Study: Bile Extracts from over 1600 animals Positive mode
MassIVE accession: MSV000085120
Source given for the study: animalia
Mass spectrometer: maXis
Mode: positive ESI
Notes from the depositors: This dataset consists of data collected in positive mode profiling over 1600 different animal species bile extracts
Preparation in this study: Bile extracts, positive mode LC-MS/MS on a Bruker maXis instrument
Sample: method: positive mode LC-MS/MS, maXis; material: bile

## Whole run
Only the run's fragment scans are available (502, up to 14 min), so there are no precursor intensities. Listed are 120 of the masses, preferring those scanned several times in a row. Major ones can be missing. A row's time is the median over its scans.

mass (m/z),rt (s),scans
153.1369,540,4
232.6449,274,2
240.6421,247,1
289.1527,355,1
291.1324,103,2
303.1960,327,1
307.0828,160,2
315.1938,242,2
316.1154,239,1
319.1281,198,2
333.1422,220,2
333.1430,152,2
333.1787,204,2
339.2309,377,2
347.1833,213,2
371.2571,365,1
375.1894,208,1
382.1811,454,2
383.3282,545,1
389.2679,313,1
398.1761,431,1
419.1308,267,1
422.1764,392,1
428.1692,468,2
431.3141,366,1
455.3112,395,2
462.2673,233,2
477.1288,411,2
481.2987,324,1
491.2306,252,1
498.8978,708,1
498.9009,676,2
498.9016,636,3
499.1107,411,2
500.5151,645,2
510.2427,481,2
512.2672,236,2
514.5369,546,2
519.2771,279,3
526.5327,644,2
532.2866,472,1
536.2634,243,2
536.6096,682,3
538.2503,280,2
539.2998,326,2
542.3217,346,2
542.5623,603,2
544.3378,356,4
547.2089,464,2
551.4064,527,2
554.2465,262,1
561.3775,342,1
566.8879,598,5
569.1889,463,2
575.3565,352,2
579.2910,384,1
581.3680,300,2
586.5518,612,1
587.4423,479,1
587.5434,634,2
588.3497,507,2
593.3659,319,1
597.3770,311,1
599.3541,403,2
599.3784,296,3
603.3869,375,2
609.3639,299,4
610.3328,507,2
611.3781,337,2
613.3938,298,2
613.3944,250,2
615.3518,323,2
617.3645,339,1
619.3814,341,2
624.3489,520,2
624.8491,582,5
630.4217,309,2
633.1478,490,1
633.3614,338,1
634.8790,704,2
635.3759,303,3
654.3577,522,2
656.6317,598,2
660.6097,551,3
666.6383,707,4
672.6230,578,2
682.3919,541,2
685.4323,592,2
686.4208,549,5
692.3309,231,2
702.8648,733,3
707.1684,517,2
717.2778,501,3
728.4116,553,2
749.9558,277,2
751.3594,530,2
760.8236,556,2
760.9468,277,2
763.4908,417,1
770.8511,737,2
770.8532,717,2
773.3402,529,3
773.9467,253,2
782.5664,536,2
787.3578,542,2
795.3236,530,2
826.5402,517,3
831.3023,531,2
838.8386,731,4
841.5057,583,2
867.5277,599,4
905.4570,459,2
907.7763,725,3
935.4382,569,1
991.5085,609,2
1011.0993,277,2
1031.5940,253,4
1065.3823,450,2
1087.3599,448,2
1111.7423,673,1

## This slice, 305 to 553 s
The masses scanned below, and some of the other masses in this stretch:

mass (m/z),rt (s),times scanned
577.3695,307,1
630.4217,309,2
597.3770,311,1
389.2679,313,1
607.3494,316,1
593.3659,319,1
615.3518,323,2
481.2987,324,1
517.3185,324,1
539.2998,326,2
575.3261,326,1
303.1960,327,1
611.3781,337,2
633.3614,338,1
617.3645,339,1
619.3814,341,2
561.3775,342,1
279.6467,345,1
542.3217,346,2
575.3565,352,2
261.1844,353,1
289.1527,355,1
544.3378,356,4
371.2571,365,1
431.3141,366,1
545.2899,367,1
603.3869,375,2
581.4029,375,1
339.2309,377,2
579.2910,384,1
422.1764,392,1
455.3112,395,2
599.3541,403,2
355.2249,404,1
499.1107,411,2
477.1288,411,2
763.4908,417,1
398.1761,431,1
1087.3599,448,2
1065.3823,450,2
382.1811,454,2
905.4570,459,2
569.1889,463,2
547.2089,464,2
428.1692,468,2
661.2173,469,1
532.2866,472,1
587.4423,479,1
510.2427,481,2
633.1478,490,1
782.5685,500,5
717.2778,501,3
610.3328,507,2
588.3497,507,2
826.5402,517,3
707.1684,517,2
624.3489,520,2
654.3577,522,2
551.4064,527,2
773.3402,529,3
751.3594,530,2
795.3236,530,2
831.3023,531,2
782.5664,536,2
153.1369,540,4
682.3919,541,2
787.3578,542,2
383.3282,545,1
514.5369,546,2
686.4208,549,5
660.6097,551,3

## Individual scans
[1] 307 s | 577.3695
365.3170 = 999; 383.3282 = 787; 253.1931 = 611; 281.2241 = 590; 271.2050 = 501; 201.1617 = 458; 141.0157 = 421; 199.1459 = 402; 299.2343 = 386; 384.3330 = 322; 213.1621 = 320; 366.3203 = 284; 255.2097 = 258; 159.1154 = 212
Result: Best ion formula, uncertain: C33H53O8+. This scan alone may not settle the call. Estimated probability 0.73.
Structure candidates for C33H52O8 [M+H]+, most likely first: 20% calcidiol 3-O-(beta-glucuronide), C=C1CCC(OC2OC(C(=O)O)C(O)C(O)C2O)CC1=CC=C1CCCC2(C)C1CCC2C(C)CCCC(C)(C)O; 80% none of these
Peak formulas, by exact mass: 159.1154 C12H15+; 201.1617 C15H21+; 213.1621 C16H21+; 253.1931 C19H25+; 255.2097 C19H27+; 271.2050 C19H27O+; 281.2241 C21H29+; 299.2343 C21H31O+; 365.3170 C27H41+; 383.3282 C27H43O+

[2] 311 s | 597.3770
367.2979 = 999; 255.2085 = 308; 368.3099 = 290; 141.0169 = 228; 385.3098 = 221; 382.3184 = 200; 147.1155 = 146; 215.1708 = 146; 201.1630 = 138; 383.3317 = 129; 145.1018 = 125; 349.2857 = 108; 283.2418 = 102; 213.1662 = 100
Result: Best ion formula, uncertain: C36H53O7+. Estimated probability 0.56.
Peak formulas, by exact mass: 141.0169 C6H5O4+; 147.1155 C11H15+; 201.1630 C15H21+; 255.2085 C19H27+; 283.2418 C21H31+; 349.2857 C26H37+; 367.2979 C26H39O+; 385.3098 C26H41O2+

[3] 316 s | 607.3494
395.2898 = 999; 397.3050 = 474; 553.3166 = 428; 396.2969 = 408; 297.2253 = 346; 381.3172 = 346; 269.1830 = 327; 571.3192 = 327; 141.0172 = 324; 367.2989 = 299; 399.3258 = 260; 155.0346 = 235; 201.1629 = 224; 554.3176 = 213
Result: Mass differences fit 3 H2O to 553.3166.

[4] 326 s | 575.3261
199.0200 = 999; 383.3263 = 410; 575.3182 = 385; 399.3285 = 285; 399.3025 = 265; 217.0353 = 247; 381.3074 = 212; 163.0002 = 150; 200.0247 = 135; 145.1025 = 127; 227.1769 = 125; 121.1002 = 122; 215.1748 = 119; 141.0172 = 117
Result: Fragments with one fitting formula: 121.1002 C9H13+.

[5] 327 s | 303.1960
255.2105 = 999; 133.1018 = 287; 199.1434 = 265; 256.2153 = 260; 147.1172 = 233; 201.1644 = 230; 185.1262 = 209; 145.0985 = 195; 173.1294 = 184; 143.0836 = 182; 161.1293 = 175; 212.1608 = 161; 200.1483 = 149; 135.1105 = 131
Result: Unknown.

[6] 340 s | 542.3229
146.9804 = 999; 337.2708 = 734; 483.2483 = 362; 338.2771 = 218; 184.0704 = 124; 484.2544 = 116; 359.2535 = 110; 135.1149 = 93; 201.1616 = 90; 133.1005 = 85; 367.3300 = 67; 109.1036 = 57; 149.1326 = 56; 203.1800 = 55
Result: C26H50NNaO7P+; most likely C26H50NO7P as [M+Na]+. No structure assigned. Estimated probability 0.95.
Peak formulas, by exact mass: 133.1005 C10H13+; 146.9804 C2H5NaO4P+; 149.1326 C11H17+; 359.2535 C21H36NaO3+; 483.2483 C23H41NaO7P+

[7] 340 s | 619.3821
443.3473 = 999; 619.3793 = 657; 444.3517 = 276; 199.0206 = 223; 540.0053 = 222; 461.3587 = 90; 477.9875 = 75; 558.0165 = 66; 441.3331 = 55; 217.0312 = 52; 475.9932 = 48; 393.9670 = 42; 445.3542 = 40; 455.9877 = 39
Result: Best ion formula, uncertain: C33H56NaO9+. Estimated probability 0.62.
Peak formulas, by exact mass: 199.0206 C6H8NaO6+; 217.0312 C6H10NaO7+; 443.3473 C27H48NaO3+; 619.3793 precursor

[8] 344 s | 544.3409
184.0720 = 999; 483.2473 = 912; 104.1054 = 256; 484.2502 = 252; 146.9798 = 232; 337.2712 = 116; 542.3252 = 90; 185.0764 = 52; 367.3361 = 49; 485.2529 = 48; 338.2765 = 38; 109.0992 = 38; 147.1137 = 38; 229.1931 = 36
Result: Probably LPC 20:4, C28H50NO7P, as [M+H]+. Much of the strong signal is not assigned to this ion.

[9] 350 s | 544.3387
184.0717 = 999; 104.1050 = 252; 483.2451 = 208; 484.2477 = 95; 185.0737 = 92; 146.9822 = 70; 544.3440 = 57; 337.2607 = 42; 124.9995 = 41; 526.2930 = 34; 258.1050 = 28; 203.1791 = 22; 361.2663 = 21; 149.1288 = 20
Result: C28H51NO7P+; most likely C28H50NO7P as [M+H]+. No structure assigned. This scan alone may not settle the call. Estimated probability 0.74.
Peak formulas, by exact mass: 124.9995 C2H6O4P+; 184.0717 C5H15NO4P+

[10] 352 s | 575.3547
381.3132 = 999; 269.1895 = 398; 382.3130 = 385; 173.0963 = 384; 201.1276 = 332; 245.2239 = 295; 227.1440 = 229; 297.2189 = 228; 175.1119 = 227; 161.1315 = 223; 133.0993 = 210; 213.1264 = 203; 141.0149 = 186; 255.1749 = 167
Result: Fragments with one fitting formula: 161.1315 C12H17+.

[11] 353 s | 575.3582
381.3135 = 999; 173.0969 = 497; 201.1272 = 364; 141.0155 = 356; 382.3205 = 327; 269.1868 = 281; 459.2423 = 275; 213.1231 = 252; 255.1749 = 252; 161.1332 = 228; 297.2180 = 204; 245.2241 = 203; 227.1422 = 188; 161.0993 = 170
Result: No confident match or formula.

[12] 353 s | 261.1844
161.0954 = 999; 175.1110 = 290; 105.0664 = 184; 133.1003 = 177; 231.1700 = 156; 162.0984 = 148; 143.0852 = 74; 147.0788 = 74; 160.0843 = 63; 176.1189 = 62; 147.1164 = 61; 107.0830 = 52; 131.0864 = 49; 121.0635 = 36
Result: The ion is C17H25O2+. Estimated probability 0.98.
Peak formulas, by exact mass: 133.1003 C10H13+; 143.0852 C11H11+; 147.0788 C10H11O+; 147.1164 C11H15+; 161.0954 C11H13O+; 175.1110 C12H15O+

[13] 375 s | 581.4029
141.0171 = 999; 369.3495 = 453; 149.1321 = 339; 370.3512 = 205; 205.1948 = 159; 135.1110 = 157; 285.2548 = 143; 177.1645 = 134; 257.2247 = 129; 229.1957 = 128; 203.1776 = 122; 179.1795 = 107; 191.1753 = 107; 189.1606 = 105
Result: The ion is C33H57O8+. Estimated probability 0.98.
Peak formulas, by exact mass: 141.0171 C6H5O4+; 149.1321 C11H17+; 179.1795 C13H23+; 203.1776 C15H23+; 205.1948 C15H25+; 257.2247 C19H29+; 285.2548 C21H33+; 369.3495 C27H45+

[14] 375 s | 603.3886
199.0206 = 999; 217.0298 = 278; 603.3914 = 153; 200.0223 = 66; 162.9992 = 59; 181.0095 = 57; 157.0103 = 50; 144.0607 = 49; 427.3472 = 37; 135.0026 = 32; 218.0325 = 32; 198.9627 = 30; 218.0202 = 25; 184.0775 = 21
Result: C33H56NaO8+; most likely C33H56O8 as [M+Na]+. No structure assigned. Estimated probability 0.89. Class: Steroids and steroid derivatives.
Peak formulas, by exact mass: 157.0103 C4H6NaO5+; 162.9992 C6H4NaO4+; 181.0095 C6H6NaO5+; 199.0206 C6H8NaO6+; 217.0298 C6H10NaO7+

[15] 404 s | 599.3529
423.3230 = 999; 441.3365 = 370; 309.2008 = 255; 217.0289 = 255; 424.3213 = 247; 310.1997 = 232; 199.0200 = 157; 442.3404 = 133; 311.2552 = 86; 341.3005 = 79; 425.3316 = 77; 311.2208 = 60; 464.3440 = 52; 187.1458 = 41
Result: C33H52NaO8+; most likely C33H52O8 as [M+Na]+. No structure assigned. This scan alone may not settle the call. Estimated probability 0.84.
Structure candidates for C33H52O8 [M+Na]+, most likely first: 13% calcidiol 25-O-(beta-glucuronide), C=C1CCC(O)CC1=CC=C1CCCC2(C)C1CCC2C(C)CCCC(C)(C)OC1OC(C(=O)O)C(O)C(O)C1O; 7% calcidiol 3-O-(beta-glucuronide), C=C1CCC(OC2OC(C(=O)O)C(O)C(O)C2O)CC1=CC=C1CCCC2(C)C1CCC2C(C)CCCC(C)(C)O; 4% 1-Hydroxyvitamin D3 3-glucopyranoside, C=C1C(=CC=C2CCCC3(C)C2CCC3C(C)CCCC(C)C)CC(OC2OC(C(=O)O)C(O)C(O)C2O)CC1O; 3% C=C1CC(O)CCC1=CC=C1CCCC2(C)C1CCC2C(C)CCCC(C)(C)OC1OC(C(=O)O)C(O)C(O)C1O; 73% none of these
Peak formulas, by exact mass: 199.0200 C6H8NaO6+; 309.2008 C16H30NaO4+; 311.2208 C18H31O4+

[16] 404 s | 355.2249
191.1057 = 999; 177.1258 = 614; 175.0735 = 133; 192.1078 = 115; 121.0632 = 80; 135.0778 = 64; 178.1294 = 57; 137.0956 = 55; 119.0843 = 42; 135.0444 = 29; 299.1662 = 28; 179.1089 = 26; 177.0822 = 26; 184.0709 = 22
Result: Tentative formulas, best first: C21H32NaO3+, score 0.18. Fragments with one fitting formula: 137.0956 C9H13O+.

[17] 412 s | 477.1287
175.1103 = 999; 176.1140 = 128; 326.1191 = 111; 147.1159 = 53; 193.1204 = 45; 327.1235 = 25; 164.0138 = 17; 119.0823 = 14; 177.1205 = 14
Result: Tentative formulas, best first: C20H26N2NaO8S+, score 0.15. Fragments with one fitting formula: 147.1159 C11H15+.

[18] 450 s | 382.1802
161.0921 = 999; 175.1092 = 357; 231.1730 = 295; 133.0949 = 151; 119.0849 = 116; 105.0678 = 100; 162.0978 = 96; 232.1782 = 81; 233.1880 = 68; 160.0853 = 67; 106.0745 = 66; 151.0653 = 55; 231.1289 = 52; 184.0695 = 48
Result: Fragments with one fitting formula: 160.0853 C9H10N3+, 119.0849 C9H11+.

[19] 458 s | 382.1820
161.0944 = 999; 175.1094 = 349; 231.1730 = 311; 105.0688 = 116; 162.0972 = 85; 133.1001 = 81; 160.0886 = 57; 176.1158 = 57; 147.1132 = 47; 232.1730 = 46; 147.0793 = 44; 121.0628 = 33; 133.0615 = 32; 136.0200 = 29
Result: Fragments with one fitting formula: 133.1001 C10H13+, 105.0688 C8H9+.

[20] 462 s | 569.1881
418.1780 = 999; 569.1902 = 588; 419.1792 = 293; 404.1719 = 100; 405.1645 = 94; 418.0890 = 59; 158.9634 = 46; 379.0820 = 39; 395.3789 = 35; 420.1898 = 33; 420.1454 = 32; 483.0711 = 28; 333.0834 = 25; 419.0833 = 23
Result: Tentative formulas, best first: C30H30N2NaO8+, score 0.20.

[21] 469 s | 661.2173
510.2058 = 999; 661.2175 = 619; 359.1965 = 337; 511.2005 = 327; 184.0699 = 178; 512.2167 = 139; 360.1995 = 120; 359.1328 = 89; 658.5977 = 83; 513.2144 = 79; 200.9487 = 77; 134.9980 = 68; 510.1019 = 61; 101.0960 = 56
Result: Tentative formulas, best first: C30H39N4O9P2+, score 0.09. Fragments with one fitting formula: 101.0960 C6H13O+.

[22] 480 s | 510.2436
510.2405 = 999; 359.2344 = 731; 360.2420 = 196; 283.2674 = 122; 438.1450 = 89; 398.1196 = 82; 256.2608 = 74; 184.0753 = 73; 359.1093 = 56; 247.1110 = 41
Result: Tentative formulas, best first: C27H37NNaO7+, score 0.15.

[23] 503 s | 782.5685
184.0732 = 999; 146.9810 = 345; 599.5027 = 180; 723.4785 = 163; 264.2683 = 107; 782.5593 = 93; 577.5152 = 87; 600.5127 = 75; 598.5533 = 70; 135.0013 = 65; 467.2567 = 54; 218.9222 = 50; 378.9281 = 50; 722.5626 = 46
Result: C44H81NO8P+; most likely C44H80NO8P as [M+H]+. No structure assigned. Estimated probability 0.76. Class: Glycerophospholipids.
Peak formulas, by exact mass: 184.0732 C5H15NO4P+; 264.2683 C18H34N+; 577.5152 C37H69O4+; 598.5533 C40H72NO2+; 600.5127 C42H66NO+; 782.5593 precursor

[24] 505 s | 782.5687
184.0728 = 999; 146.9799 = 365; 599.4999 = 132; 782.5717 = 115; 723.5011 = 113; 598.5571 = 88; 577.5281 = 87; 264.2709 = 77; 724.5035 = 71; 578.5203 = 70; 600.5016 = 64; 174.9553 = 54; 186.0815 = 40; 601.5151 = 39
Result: Probably PC 36:4, C44H80NO8P, as [M+H]+. Estimated probability 0.76.
Peak formulas, by exact mass: 184.0728 C5H15NO4P+; 599.4999 C39H67O4+; 782.5717 precursor

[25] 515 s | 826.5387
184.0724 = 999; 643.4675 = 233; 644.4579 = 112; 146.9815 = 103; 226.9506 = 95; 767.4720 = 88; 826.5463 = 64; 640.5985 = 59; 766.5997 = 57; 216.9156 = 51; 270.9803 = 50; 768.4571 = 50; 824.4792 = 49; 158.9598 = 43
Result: Probably PC 40:10, C48H76NO8P, as [M+H]+. Estimated probability 0.76.
Peak formulas, by exact mass: 184.0724 C5H15NO4P+; 768.4571 C44H67NO8P+

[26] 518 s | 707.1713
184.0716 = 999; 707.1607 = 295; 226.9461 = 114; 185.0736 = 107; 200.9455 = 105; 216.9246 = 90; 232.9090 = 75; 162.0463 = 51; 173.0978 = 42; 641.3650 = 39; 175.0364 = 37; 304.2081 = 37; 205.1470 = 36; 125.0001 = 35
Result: Reads as siloxane background ion. This scan alone may not settle the call. Estimated probability 0.93.

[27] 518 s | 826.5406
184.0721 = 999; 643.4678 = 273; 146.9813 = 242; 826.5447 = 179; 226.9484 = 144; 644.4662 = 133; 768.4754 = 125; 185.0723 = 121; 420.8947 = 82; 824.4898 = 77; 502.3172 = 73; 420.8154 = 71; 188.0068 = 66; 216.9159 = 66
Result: Tentatively the lipid PC 40:9;O (C48H78NO9P, [M+H-H2O]+). This scan alone may not settle the call. Estimated probability 0.66.
Peak formulas, by exact mass: 184.0721 C5H15NO4P+; 644.4662 C42H62NO4+

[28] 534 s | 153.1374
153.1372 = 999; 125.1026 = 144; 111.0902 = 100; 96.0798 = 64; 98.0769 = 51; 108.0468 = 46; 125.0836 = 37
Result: The ion is C9H17N2+. This scan alone may not settle the call.

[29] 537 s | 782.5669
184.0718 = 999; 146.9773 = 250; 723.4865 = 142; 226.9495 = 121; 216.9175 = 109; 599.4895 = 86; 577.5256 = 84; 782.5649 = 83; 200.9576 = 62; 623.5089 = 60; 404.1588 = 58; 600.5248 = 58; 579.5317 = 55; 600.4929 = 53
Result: C44H81NO8P+; most likely C44H80NO8P as [M+H]+. No structure assigned. Estimated probability 0.89.
Peak formulas, by exact mass: 184.0718 C5H15NO4P+; 404.1588 C21H27NO5P+; 579.5317 C37H71O4+; 782.5649 precursor

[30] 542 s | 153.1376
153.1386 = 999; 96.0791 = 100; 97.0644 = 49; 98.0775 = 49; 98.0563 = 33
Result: Best ion formula, uncertain: C9H17N2+. This scan alone may not settle the call.

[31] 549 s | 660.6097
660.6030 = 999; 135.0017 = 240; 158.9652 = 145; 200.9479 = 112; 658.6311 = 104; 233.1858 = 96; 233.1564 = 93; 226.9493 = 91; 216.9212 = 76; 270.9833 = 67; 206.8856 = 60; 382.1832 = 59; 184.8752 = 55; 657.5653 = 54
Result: Reads as inorganic or metal-containing ion. Estimated probability 0.65.

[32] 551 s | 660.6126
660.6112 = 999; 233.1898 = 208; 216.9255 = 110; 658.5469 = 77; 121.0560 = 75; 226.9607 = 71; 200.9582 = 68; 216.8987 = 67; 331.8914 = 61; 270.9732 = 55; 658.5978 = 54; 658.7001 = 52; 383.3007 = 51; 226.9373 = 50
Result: Reads as inorganic or metal-containing ion. Estimated probability 0.65.

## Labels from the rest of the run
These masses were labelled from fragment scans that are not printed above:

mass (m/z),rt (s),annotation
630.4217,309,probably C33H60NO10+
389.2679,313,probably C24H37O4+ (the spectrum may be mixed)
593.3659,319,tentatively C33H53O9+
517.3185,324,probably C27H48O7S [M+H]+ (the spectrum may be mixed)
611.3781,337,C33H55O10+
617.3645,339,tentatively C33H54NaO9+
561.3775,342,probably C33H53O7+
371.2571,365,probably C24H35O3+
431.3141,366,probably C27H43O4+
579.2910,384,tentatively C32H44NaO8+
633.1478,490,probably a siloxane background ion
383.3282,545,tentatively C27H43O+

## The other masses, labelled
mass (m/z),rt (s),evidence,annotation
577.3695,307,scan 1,tentatively C33H53O8+
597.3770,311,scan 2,tentatively C36H53O7+
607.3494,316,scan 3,unknown
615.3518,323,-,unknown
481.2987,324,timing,probably [M+H-2H2O]+ of the molecule that gives 517.3185 (C27H48O7S)
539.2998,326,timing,probably [M+Na]+ of the molecule that gives 517.3185 (C27H48O7S)
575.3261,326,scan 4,unknown
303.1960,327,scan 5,unknown
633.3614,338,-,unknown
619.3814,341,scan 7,tentatively C33H56NaO9+
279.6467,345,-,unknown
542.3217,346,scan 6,probably C26H50NO7P [M+Na]+
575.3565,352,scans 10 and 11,unknown
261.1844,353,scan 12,C17H25O2+
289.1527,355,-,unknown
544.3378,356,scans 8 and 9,"likely LPC 20:4, C28H50NO7P [M+H]+ (the spectrum may be mixed)"
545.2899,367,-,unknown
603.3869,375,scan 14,probably C33H56O8 [M+Na]+
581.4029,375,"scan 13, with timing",probably [M+H]+ of the molecule that gives 603.3869 (C33H56O8)
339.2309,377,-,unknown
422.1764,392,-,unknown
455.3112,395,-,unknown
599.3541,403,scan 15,probably C33H52O8 [M+Na]+
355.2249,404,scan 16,unknown
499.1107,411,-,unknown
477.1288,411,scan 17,unknown
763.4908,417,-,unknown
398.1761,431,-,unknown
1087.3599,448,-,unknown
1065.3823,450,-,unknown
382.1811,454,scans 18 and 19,unknown
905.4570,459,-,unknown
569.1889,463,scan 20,unknown
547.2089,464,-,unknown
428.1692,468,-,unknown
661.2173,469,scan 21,unknown
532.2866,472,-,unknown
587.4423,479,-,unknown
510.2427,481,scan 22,unknown
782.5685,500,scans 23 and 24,"likely PC 36:4, C44H80NO8P [M+H]+"
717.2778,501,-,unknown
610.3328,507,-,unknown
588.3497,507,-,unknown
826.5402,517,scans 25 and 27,"likely PC 40:10, C48H76NO8P [M+H]+"
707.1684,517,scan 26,probably a siloxane background ion
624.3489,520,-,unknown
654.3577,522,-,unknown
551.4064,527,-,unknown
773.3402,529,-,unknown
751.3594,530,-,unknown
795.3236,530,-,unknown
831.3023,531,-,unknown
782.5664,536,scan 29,probably C44H80NO8P [M+H]+
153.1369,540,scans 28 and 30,probably C9H17N2+
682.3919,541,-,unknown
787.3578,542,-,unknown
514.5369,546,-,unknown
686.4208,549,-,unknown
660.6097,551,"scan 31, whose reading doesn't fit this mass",unknown

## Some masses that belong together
- At 324 s, 3 masses probably come from one molecule, C27H48O7S: 517.3185 [M+H]+, 539.2998 [M+Na]+ and 481.2987 [M+H-2H2O]+.
- At 375 s, 2 masses probably come from one molecule, C33H56O8: 603.3869 [M+Na]+ and 581.4029 [M+H]+.